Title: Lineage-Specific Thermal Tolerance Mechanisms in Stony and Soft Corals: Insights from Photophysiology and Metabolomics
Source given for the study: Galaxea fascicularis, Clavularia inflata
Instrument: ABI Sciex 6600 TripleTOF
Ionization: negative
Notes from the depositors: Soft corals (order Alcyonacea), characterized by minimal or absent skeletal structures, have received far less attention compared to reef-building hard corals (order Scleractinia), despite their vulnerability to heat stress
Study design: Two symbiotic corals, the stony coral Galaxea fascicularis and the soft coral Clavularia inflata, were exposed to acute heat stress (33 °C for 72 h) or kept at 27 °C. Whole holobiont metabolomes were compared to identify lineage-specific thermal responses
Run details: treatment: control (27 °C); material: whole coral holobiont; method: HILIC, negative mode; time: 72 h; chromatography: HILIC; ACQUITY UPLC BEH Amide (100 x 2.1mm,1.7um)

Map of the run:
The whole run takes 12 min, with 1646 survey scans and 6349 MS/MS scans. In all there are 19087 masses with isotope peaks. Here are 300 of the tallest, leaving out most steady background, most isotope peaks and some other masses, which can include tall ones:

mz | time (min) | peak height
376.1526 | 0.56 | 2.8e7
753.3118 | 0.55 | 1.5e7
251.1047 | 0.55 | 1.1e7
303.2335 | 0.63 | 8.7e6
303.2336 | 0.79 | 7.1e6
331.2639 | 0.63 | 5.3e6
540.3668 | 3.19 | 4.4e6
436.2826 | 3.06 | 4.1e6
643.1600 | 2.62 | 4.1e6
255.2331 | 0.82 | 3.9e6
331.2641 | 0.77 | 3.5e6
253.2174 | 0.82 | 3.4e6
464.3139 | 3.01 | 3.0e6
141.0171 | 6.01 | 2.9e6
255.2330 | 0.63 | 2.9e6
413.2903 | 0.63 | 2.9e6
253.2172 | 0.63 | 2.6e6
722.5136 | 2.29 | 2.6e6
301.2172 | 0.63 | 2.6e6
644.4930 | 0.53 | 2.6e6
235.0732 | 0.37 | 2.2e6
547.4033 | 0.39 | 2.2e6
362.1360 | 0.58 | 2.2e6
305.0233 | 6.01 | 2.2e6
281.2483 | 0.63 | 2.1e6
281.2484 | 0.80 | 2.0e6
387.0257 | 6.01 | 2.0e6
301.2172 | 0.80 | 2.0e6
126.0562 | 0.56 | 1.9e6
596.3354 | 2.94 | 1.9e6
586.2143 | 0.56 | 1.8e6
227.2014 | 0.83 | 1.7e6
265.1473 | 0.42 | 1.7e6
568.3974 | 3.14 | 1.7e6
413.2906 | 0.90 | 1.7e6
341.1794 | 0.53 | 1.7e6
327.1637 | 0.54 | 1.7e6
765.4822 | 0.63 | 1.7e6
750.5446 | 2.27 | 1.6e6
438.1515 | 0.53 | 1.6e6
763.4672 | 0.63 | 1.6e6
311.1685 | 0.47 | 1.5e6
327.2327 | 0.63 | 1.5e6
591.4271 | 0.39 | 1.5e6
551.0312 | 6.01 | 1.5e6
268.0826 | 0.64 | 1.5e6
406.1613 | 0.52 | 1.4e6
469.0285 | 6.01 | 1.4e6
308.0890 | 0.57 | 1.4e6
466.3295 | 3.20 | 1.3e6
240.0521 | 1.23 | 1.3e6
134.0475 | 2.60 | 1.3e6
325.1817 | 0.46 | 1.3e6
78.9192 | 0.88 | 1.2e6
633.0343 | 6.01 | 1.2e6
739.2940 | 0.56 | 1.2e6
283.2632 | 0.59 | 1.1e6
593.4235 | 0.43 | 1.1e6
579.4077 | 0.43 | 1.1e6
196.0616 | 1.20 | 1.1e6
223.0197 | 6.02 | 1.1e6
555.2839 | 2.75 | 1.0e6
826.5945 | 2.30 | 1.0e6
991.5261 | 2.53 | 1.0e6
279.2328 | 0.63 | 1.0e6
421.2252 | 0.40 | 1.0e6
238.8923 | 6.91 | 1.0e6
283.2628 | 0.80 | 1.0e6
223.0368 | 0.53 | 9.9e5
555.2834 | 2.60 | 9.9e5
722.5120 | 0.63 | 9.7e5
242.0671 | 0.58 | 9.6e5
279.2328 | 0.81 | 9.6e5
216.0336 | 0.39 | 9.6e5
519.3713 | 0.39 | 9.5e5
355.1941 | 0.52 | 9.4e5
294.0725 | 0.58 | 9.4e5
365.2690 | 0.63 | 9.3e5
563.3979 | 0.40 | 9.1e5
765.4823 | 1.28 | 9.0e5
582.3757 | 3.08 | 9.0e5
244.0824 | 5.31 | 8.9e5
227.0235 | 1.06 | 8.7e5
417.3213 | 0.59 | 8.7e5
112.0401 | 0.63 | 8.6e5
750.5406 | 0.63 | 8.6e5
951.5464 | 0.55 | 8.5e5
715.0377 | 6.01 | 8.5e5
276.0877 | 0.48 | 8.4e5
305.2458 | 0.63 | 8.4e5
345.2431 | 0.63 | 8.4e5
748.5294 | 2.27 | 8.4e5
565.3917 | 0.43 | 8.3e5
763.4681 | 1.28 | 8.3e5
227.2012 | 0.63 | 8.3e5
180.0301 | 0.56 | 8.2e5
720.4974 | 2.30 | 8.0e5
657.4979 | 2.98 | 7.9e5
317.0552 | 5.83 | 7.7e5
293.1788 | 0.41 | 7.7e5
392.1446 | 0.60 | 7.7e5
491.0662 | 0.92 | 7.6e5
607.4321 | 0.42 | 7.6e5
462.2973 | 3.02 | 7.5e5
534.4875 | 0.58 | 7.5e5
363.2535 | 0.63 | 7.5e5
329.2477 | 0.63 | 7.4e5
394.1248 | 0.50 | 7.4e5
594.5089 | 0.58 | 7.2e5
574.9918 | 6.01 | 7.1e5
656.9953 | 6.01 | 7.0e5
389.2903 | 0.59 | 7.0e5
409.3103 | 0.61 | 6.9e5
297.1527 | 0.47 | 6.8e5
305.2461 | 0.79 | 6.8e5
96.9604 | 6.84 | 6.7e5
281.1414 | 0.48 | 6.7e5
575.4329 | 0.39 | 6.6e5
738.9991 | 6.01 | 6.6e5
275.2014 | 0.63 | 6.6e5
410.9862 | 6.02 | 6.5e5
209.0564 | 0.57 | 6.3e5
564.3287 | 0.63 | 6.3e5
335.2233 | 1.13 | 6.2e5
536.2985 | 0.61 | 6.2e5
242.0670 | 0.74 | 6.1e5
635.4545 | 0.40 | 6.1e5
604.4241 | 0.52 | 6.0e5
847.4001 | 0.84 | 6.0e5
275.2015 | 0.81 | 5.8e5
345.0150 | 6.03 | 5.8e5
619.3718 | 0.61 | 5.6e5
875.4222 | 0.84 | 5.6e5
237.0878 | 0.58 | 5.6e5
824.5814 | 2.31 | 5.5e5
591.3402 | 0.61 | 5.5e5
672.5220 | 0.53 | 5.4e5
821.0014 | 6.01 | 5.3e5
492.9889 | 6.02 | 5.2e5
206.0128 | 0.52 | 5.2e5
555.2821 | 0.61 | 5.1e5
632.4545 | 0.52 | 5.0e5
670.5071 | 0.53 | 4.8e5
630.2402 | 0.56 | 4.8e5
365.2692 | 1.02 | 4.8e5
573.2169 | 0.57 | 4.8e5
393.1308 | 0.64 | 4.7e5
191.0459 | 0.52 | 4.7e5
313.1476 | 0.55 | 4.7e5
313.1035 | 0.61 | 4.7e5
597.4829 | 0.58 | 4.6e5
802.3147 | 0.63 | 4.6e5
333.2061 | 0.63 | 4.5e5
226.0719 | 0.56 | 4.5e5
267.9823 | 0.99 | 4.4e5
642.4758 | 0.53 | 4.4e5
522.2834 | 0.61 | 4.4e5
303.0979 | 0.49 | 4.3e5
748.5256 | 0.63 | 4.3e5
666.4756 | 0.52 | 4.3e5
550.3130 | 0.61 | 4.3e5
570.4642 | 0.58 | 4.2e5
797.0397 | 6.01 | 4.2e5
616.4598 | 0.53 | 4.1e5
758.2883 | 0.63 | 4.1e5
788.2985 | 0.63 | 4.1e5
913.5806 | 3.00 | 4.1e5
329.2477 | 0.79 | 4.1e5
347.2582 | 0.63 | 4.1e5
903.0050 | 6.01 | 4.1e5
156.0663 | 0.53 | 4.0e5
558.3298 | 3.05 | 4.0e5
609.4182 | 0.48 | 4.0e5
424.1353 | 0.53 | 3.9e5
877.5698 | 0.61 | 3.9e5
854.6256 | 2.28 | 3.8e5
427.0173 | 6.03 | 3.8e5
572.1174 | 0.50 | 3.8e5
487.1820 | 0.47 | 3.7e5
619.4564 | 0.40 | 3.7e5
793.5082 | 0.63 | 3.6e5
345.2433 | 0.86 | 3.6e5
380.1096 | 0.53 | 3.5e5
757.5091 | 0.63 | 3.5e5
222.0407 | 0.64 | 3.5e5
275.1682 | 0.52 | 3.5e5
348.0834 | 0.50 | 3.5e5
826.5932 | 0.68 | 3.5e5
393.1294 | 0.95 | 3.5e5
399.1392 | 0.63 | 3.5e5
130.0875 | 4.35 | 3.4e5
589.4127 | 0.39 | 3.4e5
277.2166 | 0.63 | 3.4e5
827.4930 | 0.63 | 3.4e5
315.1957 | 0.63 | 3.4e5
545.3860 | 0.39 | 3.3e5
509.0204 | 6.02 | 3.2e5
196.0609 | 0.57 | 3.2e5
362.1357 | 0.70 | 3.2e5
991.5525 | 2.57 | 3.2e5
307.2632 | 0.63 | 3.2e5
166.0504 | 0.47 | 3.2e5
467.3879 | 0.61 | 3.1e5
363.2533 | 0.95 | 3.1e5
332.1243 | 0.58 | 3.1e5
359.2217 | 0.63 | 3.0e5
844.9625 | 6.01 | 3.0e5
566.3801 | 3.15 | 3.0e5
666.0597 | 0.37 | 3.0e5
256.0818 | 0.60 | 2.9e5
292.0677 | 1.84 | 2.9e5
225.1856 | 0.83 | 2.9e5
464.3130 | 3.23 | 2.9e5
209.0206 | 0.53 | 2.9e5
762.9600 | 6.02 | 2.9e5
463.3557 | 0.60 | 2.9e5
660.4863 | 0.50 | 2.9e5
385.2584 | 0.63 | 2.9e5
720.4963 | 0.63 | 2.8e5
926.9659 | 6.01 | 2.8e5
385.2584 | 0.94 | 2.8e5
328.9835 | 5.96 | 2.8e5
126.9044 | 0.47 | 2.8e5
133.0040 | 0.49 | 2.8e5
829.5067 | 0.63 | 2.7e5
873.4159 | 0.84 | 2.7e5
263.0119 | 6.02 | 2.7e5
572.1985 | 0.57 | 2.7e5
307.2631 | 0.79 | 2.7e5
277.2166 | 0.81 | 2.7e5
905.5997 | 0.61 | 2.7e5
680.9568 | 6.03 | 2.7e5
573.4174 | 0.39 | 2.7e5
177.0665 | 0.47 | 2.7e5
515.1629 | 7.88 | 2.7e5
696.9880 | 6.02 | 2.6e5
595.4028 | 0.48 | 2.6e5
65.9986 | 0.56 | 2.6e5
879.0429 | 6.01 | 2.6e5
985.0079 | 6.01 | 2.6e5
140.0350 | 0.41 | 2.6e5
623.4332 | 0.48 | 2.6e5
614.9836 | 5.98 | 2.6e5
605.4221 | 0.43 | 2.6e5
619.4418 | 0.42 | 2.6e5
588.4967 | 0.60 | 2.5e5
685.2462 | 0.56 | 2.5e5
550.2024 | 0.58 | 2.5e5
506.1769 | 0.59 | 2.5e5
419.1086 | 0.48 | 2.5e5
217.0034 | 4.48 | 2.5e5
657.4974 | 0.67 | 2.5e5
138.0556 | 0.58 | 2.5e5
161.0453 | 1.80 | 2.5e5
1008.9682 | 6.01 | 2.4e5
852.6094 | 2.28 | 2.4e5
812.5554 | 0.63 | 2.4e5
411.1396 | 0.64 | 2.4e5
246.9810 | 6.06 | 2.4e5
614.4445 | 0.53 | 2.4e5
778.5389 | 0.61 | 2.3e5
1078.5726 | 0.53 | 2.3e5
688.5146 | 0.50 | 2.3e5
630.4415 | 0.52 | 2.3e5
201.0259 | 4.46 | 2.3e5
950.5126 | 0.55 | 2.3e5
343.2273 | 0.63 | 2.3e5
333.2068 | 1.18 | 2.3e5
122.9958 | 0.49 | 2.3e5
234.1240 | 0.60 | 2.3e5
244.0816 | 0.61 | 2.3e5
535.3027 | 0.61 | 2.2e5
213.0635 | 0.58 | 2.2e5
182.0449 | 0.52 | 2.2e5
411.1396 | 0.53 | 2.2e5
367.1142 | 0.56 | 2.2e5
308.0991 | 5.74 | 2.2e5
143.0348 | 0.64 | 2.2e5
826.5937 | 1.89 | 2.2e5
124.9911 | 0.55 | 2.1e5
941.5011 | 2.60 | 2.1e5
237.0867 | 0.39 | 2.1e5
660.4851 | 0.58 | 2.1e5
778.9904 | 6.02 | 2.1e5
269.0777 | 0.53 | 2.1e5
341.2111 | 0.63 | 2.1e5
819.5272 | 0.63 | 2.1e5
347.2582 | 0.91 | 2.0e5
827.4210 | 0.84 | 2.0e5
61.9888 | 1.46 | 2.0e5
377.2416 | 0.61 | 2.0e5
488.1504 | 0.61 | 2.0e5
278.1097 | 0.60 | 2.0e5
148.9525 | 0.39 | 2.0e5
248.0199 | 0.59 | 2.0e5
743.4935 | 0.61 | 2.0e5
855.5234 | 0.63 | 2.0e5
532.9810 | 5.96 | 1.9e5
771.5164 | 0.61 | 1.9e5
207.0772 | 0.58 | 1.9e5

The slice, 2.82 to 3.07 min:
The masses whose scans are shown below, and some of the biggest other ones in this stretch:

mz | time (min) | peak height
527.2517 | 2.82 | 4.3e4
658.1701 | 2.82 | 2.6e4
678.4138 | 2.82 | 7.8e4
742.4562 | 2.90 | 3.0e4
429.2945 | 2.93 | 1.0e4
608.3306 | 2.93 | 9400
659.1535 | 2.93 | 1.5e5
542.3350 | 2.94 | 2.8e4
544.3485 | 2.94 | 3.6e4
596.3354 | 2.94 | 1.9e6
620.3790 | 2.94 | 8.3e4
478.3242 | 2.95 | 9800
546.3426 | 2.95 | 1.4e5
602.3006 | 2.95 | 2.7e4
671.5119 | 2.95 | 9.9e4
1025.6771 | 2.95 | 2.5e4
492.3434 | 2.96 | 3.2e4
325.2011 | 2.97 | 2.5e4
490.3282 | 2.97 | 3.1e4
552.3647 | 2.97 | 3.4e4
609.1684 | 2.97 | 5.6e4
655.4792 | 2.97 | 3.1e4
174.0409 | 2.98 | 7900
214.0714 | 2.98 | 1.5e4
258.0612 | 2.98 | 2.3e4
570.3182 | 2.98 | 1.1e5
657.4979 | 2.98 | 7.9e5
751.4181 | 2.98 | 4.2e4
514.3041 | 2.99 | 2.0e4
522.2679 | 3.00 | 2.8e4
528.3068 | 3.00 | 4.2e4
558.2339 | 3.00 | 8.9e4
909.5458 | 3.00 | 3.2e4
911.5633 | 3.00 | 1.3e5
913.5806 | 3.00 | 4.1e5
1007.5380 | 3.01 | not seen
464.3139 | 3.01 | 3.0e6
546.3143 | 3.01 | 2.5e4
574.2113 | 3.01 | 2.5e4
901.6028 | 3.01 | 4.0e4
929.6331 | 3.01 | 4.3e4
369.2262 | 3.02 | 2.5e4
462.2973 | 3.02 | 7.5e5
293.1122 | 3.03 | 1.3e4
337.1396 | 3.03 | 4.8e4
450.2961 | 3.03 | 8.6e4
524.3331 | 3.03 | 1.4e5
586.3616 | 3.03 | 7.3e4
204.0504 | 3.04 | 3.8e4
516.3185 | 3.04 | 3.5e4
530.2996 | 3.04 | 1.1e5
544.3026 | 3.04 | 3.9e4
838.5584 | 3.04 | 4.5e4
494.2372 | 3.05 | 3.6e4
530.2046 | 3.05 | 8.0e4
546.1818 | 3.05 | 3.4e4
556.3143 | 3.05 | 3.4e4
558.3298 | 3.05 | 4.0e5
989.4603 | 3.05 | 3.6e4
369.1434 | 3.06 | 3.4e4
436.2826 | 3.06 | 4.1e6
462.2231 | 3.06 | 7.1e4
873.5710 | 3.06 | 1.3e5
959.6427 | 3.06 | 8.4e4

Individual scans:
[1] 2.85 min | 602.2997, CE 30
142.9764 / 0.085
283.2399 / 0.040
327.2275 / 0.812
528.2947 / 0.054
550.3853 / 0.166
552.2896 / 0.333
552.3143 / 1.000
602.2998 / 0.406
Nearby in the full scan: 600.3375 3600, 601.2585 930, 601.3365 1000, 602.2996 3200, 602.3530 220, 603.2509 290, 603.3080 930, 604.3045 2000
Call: Ion formula probably C30H50ClNO7P-.

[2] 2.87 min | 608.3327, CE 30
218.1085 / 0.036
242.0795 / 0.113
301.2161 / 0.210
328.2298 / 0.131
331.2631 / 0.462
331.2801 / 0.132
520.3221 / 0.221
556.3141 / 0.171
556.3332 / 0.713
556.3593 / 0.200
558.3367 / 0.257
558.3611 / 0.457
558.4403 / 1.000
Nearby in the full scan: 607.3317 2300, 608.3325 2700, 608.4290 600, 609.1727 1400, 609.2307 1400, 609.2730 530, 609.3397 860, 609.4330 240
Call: Ion formula probably C32H51NO8P-. This ion alone may not settle the call.

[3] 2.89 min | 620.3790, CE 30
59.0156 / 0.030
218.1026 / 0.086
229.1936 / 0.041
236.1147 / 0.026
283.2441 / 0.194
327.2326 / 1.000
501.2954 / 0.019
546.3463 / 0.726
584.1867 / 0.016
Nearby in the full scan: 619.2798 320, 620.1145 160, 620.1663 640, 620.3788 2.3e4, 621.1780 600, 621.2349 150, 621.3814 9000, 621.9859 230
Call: Candidate ion formulas, none certain: C27H59NO12P-, score 0.50; C34H54NO9-, score 0.27; C27H58NO14-, score 0.19.

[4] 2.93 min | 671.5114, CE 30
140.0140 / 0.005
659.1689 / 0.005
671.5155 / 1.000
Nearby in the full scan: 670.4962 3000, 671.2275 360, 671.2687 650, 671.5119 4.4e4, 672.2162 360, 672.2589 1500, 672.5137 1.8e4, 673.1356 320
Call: Ion formula probably C37H72N2O6P-. A better scan would help confirm this.

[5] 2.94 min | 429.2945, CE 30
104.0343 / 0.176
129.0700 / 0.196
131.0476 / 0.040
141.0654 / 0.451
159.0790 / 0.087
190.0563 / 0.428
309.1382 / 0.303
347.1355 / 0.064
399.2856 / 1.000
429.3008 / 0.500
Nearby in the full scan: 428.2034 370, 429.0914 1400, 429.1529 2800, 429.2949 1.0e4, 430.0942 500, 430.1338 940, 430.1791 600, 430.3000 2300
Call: C22H41N2O6-; most likely C22H42N2O6 as [M-H]-. No structure assigned. Estimated probability 0.93. Likely class: Carboxylic acids and derivatives. A better scan would help confirm this.
Candidates for C22H42N2O6 [M-H]-, with the chance of each: N-3-hydroxy-13-methyl-hexadecanoyl glycyl-serine, CC(C)CCCCCCCCCCCC(O)CC(=O)NCC(=O)NC(CO)C(=O)O: 0.22; CCCCCCCCCCCCCCC(O)CC(=O)NCC(=O)NC(CO)C(=O)O (in silico): 0.07; other: 0.71
Assigned peaks: 104.0343: C3H6NO3-; 129.0700: C10H9-; 141.0654: C6H9N2O2-; 399.2856: C21H39N2O5-; 429.3008: precursor

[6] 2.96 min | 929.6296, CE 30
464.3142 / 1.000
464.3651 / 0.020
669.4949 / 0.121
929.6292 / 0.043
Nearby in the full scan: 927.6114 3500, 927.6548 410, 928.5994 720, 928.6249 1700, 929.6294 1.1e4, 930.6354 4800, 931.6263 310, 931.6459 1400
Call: Tentatively the lipid LPE O-18:1 (C23H48NO6P, [2M-H]-). This ion alone may not settle the call. Estimated probability 0.57.

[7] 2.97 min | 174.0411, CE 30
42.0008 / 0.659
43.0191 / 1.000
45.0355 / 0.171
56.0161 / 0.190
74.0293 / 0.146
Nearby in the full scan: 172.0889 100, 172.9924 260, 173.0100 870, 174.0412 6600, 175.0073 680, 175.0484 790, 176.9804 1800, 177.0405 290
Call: Ion formula probably C6H8NO5-. Estimated probability 0.51.
Assigned peaks: 43.0191: C2H3O-; 45.0355: C2H5O-

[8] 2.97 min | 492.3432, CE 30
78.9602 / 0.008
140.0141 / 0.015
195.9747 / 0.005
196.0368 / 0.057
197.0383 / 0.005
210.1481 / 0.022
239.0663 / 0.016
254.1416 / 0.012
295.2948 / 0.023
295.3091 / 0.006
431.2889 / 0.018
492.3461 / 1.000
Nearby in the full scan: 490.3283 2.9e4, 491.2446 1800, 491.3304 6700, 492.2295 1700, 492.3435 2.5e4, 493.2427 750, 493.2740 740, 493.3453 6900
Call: Tentatively the lipid LPE O-20:1 (C25H52NO6P, [M-H]-). Estimated probability 0.58.
Assigned peaks: 78.9602: O3P-; 196.0368: C5H11NO5P-; 210.1481: C12H20NO2-; 239.0663: C8H16O6P-; 431.2889: C23H44O5P-; 492.3461: precursor

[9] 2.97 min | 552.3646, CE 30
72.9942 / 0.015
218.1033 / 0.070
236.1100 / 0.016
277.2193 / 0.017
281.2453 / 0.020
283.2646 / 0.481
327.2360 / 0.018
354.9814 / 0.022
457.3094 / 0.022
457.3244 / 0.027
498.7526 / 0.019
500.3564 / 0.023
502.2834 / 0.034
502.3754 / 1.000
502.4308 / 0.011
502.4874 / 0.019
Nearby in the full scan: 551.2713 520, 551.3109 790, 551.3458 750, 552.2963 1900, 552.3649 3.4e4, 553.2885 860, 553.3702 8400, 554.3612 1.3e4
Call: Appears at about the same time as scan 8, and together they fit one molecule, C25H52NO6P, as [M-H]- there and [M+CH3COO]- here. So this ion is probably C27H55NO8P-.

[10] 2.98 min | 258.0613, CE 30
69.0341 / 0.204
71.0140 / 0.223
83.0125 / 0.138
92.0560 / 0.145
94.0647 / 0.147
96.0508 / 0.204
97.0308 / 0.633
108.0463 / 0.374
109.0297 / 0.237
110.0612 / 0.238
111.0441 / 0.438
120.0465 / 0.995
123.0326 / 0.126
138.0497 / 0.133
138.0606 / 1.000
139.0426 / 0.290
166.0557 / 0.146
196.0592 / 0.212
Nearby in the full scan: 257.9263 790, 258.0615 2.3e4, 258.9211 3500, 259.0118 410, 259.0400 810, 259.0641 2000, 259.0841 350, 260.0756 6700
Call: C10H12NO7-; most likely C10H13NO7 as [M-H]-. No structure assigned. Estimated probability 0.92.
Assigned peaks: 69.0341: C4H5O-; 71.0140: C3H3O2-; 83.0125: C4H3O2-; 94.0647: C6H8N-; 97.0308: C5H5O2-; 108.0463: C6H6NO-; 109.0297: C6H5O2-; 110.0612: C6H8NO-; 111.0441: C6H7O2-; 120.0465: C7H6NO-

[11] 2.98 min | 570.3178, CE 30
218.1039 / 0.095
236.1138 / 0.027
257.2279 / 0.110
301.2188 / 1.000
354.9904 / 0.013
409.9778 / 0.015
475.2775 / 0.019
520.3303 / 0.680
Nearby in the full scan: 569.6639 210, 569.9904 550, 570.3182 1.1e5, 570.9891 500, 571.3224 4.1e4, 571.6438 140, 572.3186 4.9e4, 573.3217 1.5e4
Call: Candidate ion formulas, none certain: C29H49NO8P-, score 0.51. Top candidate: [M-H]- of C29H50NO8P. Under C29H49NO8P-: fragment formulas: 301.2188 C20H29O2-, 257.2279 C19H29-, 218.1039 C9H16NO5-.

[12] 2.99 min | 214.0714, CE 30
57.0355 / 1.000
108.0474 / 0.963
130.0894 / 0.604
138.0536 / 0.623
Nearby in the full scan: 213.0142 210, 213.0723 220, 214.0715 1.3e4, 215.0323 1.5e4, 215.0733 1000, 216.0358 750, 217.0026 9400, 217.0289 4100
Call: Ion formula C9H12NO5-; adduct and structure open. This ion alone may not settle the call.

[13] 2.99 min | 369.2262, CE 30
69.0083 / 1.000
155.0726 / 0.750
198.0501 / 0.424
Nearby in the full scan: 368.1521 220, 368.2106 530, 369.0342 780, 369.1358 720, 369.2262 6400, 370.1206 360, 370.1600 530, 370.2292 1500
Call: Ion formula probably C20H33O6-. A better scan would help confirm this. Some main peaks are unassigned, so the spectrum may be mixed.

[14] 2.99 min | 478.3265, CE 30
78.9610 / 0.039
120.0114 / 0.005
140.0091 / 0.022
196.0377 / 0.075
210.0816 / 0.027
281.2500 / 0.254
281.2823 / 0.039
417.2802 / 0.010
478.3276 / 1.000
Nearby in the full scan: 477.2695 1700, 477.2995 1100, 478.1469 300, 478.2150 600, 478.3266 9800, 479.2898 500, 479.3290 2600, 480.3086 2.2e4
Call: Likely the lipid LPE O-19:1 (C24H50NO6P, [M-H]-). Estimated probability 0.82.
Assigned peaks: 196.0377: C5H11NO5P-; 281.2500: C18H33O2-; 281.2823: C19H37O-; 478.3276: precursor

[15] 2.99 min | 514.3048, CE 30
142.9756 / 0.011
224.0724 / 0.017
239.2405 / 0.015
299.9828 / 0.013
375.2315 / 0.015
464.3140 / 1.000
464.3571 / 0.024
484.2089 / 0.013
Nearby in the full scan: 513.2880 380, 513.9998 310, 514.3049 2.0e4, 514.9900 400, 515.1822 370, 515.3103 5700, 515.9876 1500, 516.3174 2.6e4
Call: C24H50ClNO6P-; most likely C24H50NO6P as [M+Cl]-. No structure assigned.

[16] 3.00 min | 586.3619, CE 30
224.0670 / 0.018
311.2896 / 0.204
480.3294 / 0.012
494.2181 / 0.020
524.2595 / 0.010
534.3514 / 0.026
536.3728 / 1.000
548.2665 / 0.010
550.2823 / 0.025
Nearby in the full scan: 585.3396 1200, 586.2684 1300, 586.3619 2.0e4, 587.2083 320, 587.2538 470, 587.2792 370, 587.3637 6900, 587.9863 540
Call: Ion formula probably C28H58ClNO7P-.

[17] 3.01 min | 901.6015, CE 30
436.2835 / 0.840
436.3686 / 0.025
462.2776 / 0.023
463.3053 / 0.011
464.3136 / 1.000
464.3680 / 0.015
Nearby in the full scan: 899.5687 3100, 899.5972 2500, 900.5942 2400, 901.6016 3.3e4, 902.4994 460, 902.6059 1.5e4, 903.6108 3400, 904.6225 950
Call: Ion formula C44H91N2O12P2-; adduct and structure open. This ion alone may not settle the call. Estimated probability 0.98.

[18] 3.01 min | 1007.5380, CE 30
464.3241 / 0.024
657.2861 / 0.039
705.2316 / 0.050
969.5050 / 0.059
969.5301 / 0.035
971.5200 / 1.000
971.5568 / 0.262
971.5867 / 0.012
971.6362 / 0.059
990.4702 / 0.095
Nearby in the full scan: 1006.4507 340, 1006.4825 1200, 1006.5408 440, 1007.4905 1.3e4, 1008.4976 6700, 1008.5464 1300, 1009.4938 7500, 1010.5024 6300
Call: Mass differences fit HCl to 971.5568, 2 H2O to 971.5200.

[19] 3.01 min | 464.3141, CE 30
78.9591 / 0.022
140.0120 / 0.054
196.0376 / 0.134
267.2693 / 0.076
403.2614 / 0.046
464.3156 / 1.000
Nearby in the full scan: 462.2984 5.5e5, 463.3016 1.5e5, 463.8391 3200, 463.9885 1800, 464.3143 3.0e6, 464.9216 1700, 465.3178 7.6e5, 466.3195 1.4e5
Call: Elutes with scan 6, and together they fit one molecule, C23H48NO6P, as [2M-H]- there and [M-H]- here. The ion is then C23H47NO6P-.
Assigned peaks: 78.9591: O3P-; 140.0120: C2H7NO4P-; 196.0376: C5H11NO5P-; 267.2693: C18H35O-; 403.2614: C21H40O5P-; 464.3156: precursor

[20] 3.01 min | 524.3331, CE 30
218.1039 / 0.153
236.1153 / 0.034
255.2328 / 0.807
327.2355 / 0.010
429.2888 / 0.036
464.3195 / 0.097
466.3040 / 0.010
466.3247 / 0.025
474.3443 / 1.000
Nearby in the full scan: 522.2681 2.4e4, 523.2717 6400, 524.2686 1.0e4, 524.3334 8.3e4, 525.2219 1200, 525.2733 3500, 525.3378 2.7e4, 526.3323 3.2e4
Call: Elutes with scan 6, and together they fit one molecule, C23H48NO6P, as [2M-H]- there and [M+CH3COO]- here. So this ion is probably C25H51NO8P-.

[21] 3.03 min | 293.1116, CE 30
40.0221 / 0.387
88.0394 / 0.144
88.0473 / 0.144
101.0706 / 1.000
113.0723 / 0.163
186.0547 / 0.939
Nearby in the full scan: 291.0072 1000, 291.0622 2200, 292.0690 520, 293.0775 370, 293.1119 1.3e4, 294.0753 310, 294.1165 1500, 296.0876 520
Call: Small ions: 113.0723 C5H9N2O-, 101.0706 C4H9N2O-, 88.0394 C3H6NO2-.

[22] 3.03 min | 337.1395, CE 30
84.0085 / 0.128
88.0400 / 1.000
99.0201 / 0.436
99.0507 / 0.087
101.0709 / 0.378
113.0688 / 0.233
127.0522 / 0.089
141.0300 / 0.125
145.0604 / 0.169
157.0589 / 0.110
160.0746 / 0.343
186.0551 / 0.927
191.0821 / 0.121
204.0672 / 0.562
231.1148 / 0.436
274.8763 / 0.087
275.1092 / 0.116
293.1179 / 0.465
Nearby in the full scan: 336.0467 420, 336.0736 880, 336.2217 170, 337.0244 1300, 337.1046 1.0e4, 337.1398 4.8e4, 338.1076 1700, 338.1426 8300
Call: C16H21N2O6-; most likely C16H22N2O6 as [M-H]-. No structure assigned. Estimated probability 0.94.
Candidates for C16H22N2O6 [M-H]-, with the chance of each: CC(NC(=O)C(NC(=O)C(O)Cc1ccccc1)C(C)O)C(=O)O (in silico): 0.19; other: 0.81
Assigned peaks: 84.0085: C3H2NO2-; 88.0400: C3H6NO2-; 99.0201: C3H3N2O2-; 101.0709: C4H9N2O-; 127.0522: C5H7N2O2-; 141.0300: C5H5N2O3-; 145.0604: C5H9N2O3-; 186.0551: C11H8NO2-; 191.0821: C10H11N2O2-; 204.0672: C11H10NO3-; 231.1148: C13H15N2O2-

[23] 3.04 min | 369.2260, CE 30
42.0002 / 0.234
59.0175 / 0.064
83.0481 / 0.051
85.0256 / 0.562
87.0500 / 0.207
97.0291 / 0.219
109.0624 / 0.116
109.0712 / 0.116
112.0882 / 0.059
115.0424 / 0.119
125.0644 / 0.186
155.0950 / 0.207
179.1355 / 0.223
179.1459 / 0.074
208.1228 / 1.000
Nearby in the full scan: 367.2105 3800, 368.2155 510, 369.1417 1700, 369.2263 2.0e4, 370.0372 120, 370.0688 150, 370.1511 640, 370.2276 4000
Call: Ion formula probably C20H33O6-. A better scan would help confirm this. Some main peaks are unassigned, so the spectrum may be mixed.

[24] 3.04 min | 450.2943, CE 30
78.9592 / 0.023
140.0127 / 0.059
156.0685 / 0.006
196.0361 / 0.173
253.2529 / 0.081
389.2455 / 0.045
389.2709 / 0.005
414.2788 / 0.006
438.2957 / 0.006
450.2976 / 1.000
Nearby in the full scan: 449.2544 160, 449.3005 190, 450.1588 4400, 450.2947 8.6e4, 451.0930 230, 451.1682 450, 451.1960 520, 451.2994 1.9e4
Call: Ion formula C22H45NO6P-; adduct and structure open. Estimated probability 1.00.
Assigned peaks: 78.9592: O3P-; 196.0361: C5H11NO5P-; 253.2529: C17H33O-; 389.2455: C20H38O5P-; 450.2976: precursor

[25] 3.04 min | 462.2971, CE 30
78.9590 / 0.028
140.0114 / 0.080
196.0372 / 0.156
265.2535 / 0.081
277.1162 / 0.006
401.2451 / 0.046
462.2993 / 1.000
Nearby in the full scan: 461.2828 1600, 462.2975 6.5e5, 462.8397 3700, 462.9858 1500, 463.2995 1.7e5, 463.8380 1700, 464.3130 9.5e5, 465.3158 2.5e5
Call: Ion formula C23H45NO6P-; adduct and structure open. Estimated probability 0.99.
Assigned peaks: 78.9590: O3P-; 140.0114: C2H7NO4P-; 196.0372: C5H11NO5P-; 265.2535: C18H33O-; 401.2451: C21H38O5P-; 462.2993: precursor

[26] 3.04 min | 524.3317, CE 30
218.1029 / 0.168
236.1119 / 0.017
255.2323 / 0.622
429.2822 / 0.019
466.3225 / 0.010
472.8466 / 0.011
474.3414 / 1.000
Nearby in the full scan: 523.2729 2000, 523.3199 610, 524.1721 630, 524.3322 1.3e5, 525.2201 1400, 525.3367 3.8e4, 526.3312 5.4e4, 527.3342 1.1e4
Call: Comes out with scan 6, and together they fit one molecule, C23H48NO6P, as [2M-H]- there and [M+CH3COO]- here. So this ion is probably C25H51NO8P-.

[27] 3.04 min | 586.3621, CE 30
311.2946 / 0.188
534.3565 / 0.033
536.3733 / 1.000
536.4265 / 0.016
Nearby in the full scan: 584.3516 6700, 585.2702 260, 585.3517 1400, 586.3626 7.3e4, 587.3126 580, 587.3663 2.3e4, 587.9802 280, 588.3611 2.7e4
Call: Ion formula probably C28H58ClNO7P-. A better scan would help confirm this.

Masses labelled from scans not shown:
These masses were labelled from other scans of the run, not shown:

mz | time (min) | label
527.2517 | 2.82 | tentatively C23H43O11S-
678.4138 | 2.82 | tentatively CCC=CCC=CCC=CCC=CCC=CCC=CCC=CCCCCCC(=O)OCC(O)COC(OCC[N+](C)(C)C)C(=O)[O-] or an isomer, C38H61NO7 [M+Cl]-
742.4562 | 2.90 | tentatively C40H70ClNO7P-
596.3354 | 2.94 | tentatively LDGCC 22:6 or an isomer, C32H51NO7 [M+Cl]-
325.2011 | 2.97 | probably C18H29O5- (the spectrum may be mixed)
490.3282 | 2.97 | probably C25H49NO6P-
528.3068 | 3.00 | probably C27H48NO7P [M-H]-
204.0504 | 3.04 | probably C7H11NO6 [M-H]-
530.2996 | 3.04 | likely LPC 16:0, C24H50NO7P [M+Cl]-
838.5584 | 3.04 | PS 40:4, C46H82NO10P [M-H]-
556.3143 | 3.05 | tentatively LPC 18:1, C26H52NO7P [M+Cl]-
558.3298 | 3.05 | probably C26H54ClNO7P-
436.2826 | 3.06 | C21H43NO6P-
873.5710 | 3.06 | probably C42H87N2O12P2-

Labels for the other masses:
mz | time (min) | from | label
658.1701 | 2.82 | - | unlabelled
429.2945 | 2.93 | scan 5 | probably C22H42N2O6 [M-H]-
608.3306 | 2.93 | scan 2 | tentatively C32H51NO8P-
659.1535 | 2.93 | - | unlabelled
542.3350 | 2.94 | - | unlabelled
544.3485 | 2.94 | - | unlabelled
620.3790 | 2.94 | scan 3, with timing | probably [M+CH3COO]- of the molecule that gives 596.3354 (tentatively LDGCC 22:6 or an isomer)
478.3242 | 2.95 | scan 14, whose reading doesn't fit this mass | unlabelled
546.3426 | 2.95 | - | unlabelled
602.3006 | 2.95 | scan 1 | tentatively C30H50ClNO7P-
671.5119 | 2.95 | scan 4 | tentatively C37H72N2O6P-
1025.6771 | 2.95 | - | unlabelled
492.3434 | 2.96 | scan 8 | tentatively LPE O-20:1, C25H52NO6P [M-H]-
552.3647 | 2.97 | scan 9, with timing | probably [M+CH3COO]- of the molecule that gives 492.3434 (tentatively LPE O-20:1)
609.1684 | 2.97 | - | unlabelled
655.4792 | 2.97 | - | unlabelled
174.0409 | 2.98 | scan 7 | tentatively C6H8NO5-
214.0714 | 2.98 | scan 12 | probably C9H12NO5-
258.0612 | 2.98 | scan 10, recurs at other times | probably C10H13NO7 [M-H]- (perhaps background, or a peak's tail)
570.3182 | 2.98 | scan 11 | unlabelled
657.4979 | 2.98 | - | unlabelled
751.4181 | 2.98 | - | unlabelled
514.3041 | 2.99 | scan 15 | probably C24H50NO6P [M+Cl]-
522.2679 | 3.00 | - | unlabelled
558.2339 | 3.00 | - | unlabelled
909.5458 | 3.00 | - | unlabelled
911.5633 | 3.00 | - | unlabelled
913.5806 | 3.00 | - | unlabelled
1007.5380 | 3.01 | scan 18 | unlabelled
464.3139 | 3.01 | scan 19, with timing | probably [M-H]- of the molecule that gives 929.6331 (tentatively LPE O-18:1)
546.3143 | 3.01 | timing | probably [M-H+CH3COONa]- of the molecule that gives 929.6331 (tentatively LPE O-18:1)
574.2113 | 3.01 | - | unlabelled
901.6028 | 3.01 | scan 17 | probably C44H91N2O12P2-
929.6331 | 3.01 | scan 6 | tentatively LPE O-18:1, C23H48NO6P [2M-H]-
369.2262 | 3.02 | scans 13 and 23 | tentatively C20H33O6- (the spectrum may be mixed)
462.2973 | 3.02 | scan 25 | C23H45NO6P-
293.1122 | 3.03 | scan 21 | unlabelled
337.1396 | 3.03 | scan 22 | probably C16H22N2O6 [M-H]-
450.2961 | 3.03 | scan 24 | C22H45NO6P-
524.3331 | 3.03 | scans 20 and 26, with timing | probably [M+CH3COO]- of the molecule that gives 929.6331 (tentatively LPE O-18:1)
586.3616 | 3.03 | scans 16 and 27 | tentatively C28H58ClNO7P-
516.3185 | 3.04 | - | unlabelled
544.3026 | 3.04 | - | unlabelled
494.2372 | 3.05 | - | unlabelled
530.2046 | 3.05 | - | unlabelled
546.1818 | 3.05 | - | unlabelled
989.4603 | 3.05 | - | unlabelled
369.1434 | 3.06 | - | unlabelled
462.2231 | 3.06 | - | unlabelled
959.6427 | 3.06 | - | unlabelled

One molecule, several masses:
- At 2.94 min, 2 masses probably come from one molecule, tentatively LDGCC 22:6 or an isomer (C32H51NO7): 596.3354 [M+Cl]- and 620.3790 [M+CH3COO]-.
- At 2.96 min, 2 masses probably come from one molecule, tentatively LPE O-20:1 (C25H52NO6P): 492.3434 [M-H]- and 552.3647 [M+CH3COO]-.
- At 3.01 min, 4 masses probably come from one molecule, tentatively LPE O-18:1 (C23H48NO6P): 929.6331 [2M-H]-, 464.3139 [M-H]-, 524.3331 [M+CH3COO]- and 546.3143 [M-H+CH3COONa]-.